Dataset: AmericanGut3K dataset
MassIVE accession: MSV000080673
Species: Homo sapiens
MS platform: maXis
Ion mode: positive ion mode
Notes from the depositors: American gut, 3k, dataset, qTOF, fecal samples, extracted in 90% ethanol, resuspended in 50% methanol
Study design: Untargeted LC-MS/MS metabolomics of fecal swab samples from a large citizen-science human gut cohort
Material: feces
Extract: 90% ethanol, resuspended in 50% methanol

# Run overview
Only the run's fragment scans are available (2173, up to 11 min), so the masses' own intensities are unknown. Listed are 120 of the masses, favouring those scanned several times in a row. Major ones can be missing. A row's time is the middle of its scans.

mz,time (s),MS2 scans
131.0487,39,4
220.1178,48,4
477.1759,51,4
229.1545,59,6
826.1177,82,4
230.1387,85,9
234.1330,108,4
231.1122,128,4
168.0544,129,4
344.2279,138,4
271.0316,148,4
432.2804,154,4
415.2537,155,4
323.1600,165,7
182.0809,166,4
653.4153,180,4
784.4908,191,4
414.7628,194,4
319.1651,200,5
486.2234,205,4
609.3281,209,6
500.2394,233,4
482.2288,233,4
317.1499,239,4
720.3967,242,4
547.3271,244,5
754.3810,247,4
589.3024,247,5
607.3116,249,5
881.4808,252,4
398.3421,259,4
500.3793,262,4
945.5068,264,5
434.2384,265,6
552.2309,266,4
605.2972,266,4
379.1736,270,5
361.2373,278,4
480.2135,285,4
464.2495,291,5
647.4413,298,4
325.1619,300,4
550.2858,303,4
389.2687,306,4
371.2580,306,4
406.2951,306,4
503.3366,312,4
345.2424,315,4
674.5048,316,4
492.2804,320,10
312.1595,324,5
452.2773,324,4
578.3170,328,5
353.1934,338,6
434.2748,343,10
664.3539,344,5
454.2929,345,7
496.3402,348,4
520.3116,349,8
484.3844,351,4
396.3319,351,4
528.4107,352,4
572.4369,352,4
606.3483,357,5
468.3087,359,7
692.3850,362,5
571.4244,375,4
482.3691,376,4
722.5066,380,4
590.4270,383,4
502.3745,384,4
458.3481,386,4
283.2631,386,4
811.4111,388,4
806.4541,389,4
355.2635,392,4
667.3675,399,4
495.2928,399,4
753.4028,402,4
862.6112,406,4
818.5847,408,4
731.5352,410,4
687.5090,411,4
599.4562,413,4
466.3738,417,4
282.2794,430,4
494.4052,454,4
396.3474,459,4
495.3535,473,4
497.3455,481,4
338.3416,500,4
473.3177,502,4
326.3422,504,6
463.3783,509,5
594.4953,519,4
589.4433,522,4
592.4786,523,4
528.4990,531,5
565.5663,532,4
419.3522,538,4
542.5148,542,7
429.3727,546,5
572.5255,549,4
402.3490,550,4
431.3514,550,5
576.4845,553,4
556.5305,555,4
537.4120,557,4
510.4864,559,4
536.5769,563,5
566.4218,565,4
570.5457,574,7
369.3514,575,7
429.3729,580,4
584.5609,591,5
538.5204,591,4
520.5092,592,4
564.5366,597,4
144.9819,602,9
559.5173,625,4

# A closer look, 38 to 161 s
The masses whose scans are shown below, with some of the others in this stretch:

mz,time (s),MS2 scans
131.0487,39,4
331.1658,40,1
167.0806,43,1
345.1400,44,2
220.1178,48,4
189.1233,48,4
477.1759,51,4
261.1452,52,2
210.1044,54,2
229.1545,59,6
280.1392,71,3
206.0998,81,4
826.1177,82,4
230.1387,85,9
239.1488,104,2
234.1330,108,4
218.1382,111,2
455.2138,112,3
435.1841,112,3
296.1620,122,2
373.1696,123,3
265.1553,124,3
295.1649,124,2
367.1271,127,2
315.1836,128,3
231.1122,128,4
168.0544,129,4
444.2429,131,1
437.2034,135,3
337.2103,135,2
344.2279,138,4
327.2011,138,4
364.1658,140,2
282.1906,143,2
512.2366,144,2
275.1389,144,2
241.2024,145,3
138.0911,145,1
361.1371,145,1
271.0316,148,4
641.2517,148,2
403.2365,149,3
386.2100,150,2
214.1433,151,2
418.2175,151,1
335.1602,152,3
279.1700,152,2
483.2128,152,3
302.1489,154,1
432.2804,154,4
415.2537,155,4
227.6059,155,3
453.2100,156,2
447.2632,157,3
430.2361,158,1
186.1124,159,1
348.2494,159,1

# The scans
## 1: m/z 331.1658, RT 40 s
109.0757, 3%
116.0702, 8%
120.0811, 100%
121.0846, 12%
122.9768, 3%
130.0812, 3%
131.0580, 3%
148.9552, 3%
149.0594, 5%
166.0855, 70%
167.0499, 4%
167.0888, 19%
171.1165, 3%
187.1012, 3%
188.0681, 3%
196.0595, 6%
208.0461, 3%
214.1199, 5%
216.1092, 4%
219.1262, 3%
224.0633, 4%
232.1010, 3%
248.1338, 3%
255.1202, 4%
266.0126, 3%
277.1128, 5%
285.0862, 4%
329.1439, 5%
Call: Composition C18H23N2O4+; not identified further. Estimated probability 1.00.
Annotated peaks:
- 196.0595: C9H10NO4+
- 166.0855: C9H12NO2+
- 149.0594: C9H9O2+
- 120.0811: C8H10N+
- 116.0702: C5H10NO2+

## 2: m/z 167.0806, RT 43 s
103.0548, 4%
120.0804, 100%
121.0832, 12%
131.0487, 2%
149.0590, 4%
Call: Ion C8H11N2O2+, likely [M+H]+ of C8H10N2O2; structure open.

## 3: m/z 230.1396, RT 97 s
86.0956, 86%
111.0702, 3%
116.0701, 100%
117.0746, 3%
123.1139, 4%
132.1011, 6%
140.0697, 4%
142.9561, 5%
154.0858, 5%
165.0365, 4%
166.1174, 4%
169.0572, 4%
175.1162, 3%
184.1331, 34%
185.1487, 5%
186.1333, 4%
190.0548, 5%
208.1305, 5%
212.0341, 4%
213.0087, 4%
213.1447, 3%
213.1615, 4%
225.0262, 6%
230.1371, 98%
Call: Ion C11H20NO4+, likely [M+H]+ of C11H19NO4; structure open. Estimated probability 0.92. Class: Carboxylic acids and derivatives.
Annotated peaks:
- 230.1371: C11H20NO4+ (precursor)
- 184.1331: C10H18NO2+ (loss of CH2O2)
- 154.0858: C8H12NO2+ (loss of C3H8O2)
- 132.1011: C6H14NO2+ (loss of C5H6O2)
- 116.0701: C5H10NO2+
- 86.0956: C5H12N+
Ranked candidates for C11H19NO4 [M+H]+:
- CCC(=O)CC(=O)NC(C(=O)O)C(C)CC (in silico), p=0.14
- 2-(2,2-dimethylpropylideneamino)-3-methylpentanedioic acid, CC(CC(=O)O)C(N=CC(C)(C)C)C(=O)O, p=0.03
- something else, p=0.83

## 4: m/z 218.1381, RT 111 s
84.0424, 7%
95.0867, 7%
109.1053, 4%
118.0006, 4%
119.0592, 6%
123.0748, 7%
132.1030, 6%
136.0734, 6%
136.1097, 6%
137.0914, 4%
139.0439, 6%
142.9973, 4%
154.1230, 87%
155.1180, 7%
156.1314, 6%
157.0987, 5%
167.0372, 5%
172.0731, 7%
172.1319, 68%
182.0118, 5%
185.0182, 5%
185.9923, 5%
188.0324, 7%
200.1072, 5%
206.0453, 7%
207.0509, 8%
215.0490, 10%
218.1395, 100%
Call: Composition C10H20NO4+; not identified further. Estimated probability 0.98. Class: Carboxylic acids and derivatives.
Annotated peaks:
- 218.1395: C10H20NO4+ (precursor)
- 172.1319: C9H18NO2+ (loss of CH2O2)
- 154.1230: C9H16NO+ (loss of CH2O2 + H2O)

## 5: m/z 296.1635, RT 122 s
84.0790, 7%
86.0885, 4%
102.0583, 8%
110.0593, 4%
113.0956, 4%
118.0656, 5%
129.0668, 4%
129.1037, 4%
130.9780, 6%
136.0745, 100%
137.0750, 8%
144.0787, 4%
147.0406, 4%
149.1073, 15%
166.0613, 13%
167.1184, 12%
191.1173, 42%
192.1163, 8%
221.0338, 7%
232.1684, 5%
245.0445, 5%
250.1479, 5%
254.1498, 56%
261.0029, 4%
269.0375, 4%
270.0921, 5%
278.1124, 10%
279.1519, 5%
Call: Ion formula probably C19H22NO2+. This spectrum alone may not be enough to confirm it.

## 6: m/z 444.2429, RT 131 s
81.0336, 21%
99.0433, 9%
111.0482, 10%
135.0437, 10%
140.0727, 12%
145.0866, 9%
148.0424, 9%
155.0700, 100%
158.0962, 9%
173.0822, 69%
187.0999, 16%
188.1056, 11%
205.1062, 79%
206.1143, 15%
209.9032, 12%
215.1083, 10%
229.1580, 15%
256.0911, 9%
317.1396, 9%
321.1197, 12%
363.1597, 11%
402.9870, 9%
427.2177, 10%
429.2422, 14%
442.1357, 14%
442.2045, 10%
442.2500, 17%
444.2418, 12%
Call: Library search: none. No formula scored well. Low-mass fragments fit 158.0962 C11H12N+, 155.0700 C8H11O3+, 81.0336 C5H5O+.

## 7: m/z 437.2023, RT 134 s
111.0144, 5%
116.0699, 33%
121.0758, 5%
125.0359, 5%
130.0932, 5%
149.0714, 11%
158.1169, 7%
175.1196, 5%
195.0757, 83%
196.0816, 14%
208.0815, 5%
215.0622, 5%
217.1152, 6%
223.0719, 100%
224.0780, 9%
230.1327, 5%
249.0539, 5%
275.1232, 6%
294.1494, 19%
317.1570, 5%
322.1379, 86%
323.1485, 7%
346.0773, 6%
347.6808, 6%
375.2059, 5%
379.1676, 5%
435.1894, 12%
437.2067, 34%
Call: Ion formula probably C20H29N4O7+. Estimated probability 0.51.
Annotated peaks:
- 437.2067: C20H29N4O7+ (precursor)
- 322.1379: C15H20N3O5+
- 275.1232: C11H19N2O6+
- 208.0815: C7H14NO6+
- 195.0757: C9H11N2O3+
- 158.1169: C8H16NO2+
- 149.0714: C8H9N2O+
- 121.0758: C7H9N2+
- 116.0699: C5H10NO2+

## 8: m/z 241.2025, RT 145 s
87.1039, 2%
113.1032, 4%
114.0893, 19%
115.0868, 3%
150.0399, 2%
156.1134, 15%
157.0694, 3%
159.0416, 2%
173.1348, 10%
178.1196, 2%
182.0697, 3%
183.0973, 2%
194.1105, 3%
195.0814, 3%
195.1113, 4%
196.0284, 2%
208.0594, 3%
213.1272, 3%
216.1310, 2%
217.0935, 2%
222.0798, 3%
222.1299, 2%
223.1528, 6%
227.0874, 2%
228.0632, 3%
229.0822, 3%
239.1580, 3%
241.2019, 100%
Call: Ion formula probably C12H25N4O+.

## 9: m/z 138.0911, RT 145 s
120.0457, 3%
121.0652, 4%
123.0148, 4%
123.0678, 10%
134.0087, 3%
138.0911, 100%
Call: Ion C8H12NO+, likely [M+H]+ of C8H11NO; structure open. Estimated probability 0.97.
Annotated peaks:
- 138.0911: C8H12NO+ (precursor)
- 123.0678: C7H9NO+•
- 121.0652: C8H9O+ (loss of NH3)
Ranked candidates for C8H11NO [M+H]+:
- 2-Methoxy-5-methylaniline, COc1ccc(C)cc1N, p=0.41
- 4-hydroxy-2,6-dimethylaniline, Cc1cc(O)cc(C)c1N, p=0.12
- 4-Dimethylaminophenol, CN(C)c1ccc(O)cc1, p=0.08
- something else, p=0.39

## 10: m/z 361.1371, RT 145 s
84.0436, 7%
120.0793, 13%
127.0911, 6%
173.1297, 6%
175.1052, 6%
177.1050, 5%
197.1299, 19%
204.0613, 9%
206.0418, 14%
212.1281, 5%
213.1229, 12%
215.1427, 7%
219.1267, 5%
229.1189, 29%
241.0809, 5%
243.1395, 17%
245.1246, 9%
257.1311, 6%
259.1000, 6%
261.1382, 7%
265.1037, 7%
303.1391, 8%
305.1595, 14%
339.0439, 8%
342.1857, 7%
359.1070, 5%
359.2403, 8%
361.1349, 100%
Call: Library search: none. No formula scored well. Low-mass fragments fit 84.0436 C4H6NO+. Often a marker: 84.0436 (glutamate or glutamine fragment); isomers are possible.

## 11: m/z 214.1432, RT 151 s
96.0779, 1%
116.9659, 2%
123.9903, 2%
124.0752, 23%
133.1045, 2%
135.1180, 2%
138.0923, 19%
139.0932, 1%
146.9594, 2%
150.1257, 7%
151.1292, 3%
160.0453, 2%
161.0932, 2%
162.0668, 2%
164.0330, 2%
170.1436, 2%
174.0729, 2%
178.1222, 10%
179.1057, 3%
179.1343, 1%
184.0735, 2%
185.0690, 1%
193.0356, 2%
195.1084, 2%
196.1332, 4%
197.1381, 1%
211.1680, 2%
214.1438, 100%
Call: Ion C11H20NO3+, likely [M+H]+ of C11H19NO3; structure open. A better scan would help confirm this. Estimated probability 0.74.
Annotated peaks:
- 214.1438: C11H20NO3+ (precursor)
- 196.1332: C11H18NO2+ (loss of H2O)
- 179.1057: C11H15O2+ (loss of H2O + NH3)
- 178.1222: C11H16NO+ (loss of 2 H2O)
- 124.0752: C7H10NO+ (loss of C4H10O2)
Ranked candidates for C11H19NO3 [M+H]+:
- CC1(C)OC2CN3CCCC(O)C3C2O1, p=0.07
- CC(O)C(O)CCc1cccn1CCO (in silico), p=0.05
- something else, p=0.88

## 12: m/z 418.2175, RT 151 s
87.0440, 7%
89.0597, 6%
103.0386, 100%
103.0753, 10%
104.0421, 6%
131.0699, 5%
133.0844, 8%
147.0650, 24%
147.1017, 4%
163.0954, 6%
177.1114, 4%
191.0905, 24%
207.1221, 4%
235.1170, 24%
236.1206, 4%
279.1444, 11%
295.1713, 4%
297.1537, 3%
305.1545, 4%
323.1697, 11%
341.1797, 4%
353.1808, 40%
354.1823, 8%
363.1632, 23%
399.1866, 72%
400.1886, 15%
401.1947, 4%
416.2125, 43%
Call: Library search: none. No formula scored well. Low-mass fragments fit 147.0650 C6H11O4+, 131.0699 C6H11O3+, 103.0753 C5H11O2+, 103.0386 C4H7O3+, 89.0597 C4H9O2+, 87.0440 C4H7O2+.

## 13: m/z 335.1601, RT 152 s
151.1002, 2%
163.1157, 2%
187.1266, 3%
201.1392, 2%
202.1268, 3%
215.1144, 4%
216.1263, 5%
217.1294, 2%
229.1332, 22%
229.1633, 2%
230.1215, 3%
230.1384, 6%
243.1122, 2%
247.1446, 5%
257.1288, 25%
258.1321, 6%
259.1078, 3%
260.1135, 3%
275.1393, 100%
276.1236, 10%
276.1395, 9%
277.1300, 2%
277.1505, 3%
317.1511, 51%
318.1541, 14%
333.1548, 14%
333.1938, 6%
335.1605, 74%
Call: Ion C17H23N2O5+, likely [M+H]+ of C17H22N2O5; structure open. Estimated probability 0.71.
Annotated peaks:
- 335.1605: C17H23N2O5+ (precursor)
- 275.1393: C15H19N2O3+ (loss of C2H4O2)
- 257.1288: C15H17N2O2+ (loss of C2H6O3)
- 229.1332: C14H17N2O+

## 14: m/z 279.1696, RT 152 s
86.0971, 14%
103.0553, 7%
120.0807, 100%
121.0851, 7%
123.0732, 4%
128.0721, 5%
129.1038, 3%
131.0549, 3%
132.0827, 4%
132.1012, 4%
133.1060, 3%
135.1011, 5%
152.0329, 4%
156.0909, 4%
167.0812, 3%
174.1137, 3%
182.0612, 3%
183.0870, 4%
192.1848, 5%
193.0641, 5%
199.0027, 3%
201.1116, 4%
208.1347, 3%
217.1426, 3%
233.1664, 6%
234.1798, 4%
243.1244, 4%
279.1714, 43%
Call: Ion C15H23N2O3+, likely [M+H]+ of C15H22N2O3; structure open. A better scan would help confirm this. Estimated probability 0.87.
Annotated peaks:
- 279.1714: C15H23N2O3+ (precursor)
- 152.0329: C7H6NO3+
- 135.1011: C6H15O3+
- 132.1012: C6H14NO2+
- 120.0807: C8H10N+
- 86.0971: C5H12N+
Ranked candidates for C15H22N2O3 [M+H]+:
- H-Phe-Leu-OH, CC(C)CC(NC(=O)C(N)Cc1ccccc1)C(=O)O, p=0.13
- Phenylalanylisoleucine, CCC(C)C(NC(=O)C(N)Cc1ccccc1)C(=O)O, p=0.03
- something else, p=0.84

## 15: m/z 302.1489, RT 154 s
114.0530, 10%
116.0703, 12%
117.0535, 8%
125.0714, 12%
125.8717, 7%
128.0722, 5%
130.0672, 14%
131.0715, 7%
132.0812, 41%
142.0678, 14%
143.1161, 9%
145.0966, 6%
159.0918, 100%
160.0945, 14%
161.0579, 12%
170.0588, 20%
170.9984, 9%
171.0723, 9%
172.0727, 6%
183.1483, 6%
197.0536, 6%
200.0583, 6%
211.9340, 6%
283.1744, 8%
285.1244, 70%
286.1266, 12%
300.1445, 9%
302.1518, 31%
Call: Ion C16H20N3O3+, likely [M+H]+ of C16H19N3O3; structure open. Estimated probability 0.82. Class: Carboxylic acids and derivatives.
Annotated peaks:
- 302.1518: C16H20N3O3+ (precursor)
- 170.0588: C11H8NO+
- 161.0579: C8H7N3O+•
- 159.0918: C10H11N2+
- 145.0966: C6H13N2O2+
- 132.0812: C9H10N+
- 125.0714: C6H9N2O+
- 117.0535: C5H9O3+
- 116.0703: C5H10NO2+
Ranked candidates for C16H19N3O3 [M+H]+:
- trp-pro, NC(Cc1c[nH]c2ccccc12)C(=O)N1CCCC1C(=O)O, p=0.32
- something else, p=0.68

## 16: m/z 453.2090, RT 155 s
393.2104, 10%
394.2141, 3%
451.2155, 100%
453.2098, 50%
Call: Composition C18H38KO10+; not identified further. Another ion of the same compound would help confirm this. Much of the strong signal is not assigned to this ion.

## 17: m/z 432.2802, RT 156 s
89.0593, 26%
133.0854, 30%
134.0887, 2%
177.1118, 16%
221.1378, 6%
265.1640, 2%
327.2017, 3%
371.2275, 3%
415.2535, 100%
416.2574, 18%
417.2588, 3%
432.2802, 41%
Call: Likely Nonaethylene glycol, OCCOCCOCCOCCOCCOCCOCCOCCOCCO (C18H38O10, [M+NH4]+). Estimated probability 0.87.
Annotated peaks:
- 432.2802: C18H42NO10+ (precursor)
- 415.2535: C18H39O10+ (loss of NH3)
- 221.1378: C10H21O5+ from *CCOCCOCCOCCOCCO
- 177.1118: C8H17O4+ from *CCOCCOCCOCCO
- 133.0854: C6H13O3+ from *CCOCCOCCO
- 89.0593: C4H9O2+ from *CCOCCO
Ranked candidates for C18H38O10 [M+NH4]+:
- Nonaethylene glycol, OCCOCCOCCOCCOCCOCCOCCOCCOCCO, p=0.87
- something else, p=0.13

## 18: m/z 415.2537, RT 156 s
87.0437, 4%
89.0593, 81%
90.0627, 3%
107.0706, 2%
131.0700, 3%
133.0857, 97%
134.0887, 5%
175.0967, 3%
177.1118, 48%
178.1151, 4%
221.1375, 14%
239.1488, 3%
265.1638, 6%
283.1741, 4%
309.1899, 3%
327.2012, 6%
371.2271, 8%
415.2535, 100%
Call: Comes out with scan 17, and the two masses fit one molecule, C18H38O10, as [M+NH4]+ there and [M+H]+ here. [M+H]+, C18H38O10, C(COCCOCCOCCO)OCCOCCOCCOCCOCCO, Nonaethylene glycol [level 2].
Annotated peaks:
- 415.2535: C18H39O10+ (precursor)
- 371.2271: C16H35O9+ (loss of C2H4O)
- 327.2012: C14H31O8+ from *OCCOCCOCCOCCOCCOCCOCCO
- 309.1899: C14H29O7+ from *CCOCCOCCOCCOCCOCCOCCO
- 283.1741: C12H27O7+ from *OCCOCCOCCOCCOCCOCCO
- 265.1638: C12H25O6+ from *CCOCCOCCOCCOCCOCCO
- 239.1488: C10H23O6+ from *OCCOCCOCCOCCOCCO
- 221.1375: C10H21O5+ from *CCOCCOCCOCCOCCO
- 177.1118: C8H17O4+ from *CCOCCOCCOCCO
- 175.0967: C8H15O4+
- 133.0857: C6H13O3+ from *CCOCCOCCO
- 131.0700: C6H11O3+
- 107.0706: C4H11O3+ from *OCCOCCO
- 89.0593: C4H9O2+ from *CCOCCO
- 87.0437: C4H7O2+

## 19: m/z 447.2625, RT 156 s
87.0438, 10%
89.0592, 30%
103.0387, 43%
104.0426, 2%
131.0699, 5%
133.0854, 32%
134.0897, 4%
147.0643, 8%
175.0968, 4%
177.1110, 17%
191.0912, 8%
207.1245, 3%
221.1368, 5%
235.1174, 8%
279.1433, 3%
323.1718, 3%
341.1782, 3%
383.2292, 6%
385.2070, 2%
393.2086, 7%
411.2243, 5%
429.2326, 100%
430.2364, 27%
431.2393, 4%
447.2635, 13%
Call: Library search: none. No formula scored well. Low-mass fragments fit 133.0854 C6H13O3+, 131.0699 C6H11O3+, 103.0387 C4H7O3+, 89.0592 C4H9O2+, 87.0438 C4H7O2+. Often a marker: 133.0854 (polyethylene glycol unit), 89.0592 (polyethylene glycol unit); isomers are possible.

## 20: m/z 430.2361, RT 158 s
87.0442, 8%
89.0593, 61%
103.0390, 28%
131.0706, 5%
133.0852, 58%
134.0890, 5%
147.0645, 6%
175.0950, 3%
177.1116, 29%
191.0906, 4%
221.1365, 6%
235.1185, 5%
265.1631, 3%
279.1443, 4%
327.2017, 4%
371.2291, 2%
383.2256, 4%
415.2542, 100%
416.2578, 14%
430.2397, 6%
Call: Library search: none. No formula scored well. Low-mass fragments fit 131.0706 C6H11O3+, 103.0390 C4H7O3+, 89.0593 C4H9O2+, 87.0442 C4H7O2+. Often a marker: 89.0593 (polyethylene glycol unit); isomers are possible.

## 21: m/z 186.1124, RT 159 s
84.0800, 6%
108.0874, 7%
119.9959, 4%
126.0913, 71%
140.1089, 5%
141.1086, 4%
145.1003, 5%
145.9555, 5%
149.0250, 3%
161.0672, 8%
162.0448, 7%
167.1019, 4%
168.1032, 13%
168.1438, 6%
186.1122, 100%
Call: Ion C9H16NO3+, likely [M+H]+ of C9H15NO3; structure open. Estimated probability 0.95.
Annotated peaks:
- 186.1122: C9H16NO3+ (precursor)
- 126.0913: C7H12NO+ (loss of C2H4O2)
- 84.0800: C5H10N+

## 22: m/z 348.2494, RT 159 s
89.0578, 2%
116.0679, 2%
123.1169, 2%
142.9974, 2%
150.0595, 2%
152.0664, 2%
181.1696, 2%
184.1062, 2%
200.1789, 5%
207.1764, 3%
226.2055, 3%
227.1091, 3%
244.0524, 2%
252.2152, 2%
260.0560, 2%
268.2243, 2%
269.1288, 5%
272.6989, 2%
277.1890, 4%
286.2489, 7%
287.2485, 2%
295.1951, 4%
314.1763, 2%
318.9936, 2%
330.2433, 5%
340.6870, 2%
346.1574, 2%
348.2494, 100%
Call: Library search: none. No formula scored well. Low-mass fragments fit 142.9974 C5H3O5+, 123.1169 C9H15+.

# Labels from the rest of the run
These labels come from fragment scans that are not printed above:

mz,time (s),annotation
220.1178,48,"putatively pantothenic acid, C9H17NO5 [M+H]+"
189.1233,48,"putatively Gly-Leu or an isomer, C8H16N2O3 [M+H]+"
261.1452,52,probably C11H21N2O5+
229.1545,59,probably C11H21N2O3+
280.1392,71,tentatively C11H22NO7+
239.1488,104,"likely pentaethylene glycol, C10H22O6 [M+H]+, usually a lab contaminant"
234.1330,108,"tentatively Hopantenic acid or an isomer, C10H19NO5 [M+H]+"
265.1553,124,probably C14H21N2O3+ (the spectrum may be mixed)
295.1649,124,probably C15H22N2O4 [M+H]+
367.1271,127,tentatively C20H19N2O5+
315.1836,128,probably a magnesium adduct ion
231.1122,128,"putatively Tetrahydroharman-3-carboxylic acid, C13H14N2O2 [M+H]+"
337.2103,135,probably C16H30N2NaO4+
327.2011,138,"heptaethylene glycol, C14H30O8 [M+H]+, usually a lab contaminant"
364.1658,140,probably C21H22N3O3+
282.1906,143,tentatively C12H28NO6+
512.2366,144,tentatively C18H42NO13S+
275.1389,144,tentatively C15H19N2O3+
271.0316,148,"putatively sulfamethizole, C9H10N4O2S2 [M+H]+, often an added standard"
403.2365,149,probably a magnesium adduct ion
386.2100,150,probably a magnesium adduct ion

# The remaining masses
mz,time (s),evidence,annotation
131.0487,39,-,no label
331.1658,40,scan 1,C18H23N2O4+
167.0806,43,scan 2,probably C8H10N2O2 [M+H]+
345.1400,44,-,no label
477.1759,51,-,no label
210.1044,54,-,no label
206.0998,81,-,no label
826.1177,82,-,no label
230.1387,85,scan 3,probably C11H19NO4 [M+H]+
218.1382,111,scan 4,C10H20NO4+
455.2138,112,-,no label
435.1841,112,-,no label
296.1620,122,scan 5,tentatively C19H22NO2+
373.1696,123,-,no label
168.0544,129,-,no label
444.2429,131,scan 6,no label
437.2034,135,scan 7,tentatively C20H29N4O7+
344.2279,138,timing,"probably [M+NH4]+ of the molecule that gives 327.2011 (heptaethylene glycol), usually a lab contaminant"
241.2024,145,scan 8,tentatively C12H25N4O+
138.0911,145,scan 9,probably C8H11NO [M+H]+
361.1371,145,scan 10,no label
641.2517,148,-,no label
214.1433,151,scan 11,probably C11H19NO3 [M+H]+
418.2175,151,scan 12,no label
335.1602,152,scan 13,probably C17H22N2O5 [M+H]+
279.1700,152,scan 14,probably C15H22N2O3 [M+H]+
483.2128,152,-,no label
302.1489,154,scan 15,probably C16H19N3O3 [M+H]+
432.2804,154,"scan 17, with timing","probably [M+NH4]+ of the molecule that gives 415.2537 (putatively Nonaethylene glycol), usually a lab contaminant"
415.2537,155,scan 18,"putatively Nonaethylene glycol, C18H38O10 [M+H]+, usually a lab contaminant"
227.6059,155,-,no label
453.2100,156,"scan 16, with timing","probably [M+K]+ of the molecule that gives 415.2537 (putatively Nonaethylene glycol), usually a lab contaminant"
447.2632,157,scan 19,no label
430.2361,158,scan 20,no label
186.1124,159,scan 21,probably C9H15NO3 [M+H]+
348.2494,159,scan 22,no label

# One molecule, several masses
- At 138 s, 2 masses probably come from one molecule, heptaethylene glycol (C14H30O8), usually a lab contaminant: 327.2011 [M+H]+ and 344.2279 [M+NH4]+.
- At 155 s, 3 masses probably come from one molecule, putatively Nonaethylene glycol (C18H38O10), usually a lab contaminant: 415.2537 [M+H]+, 432.2804 [M+NH4]+ and 453.2100 [M+K]+.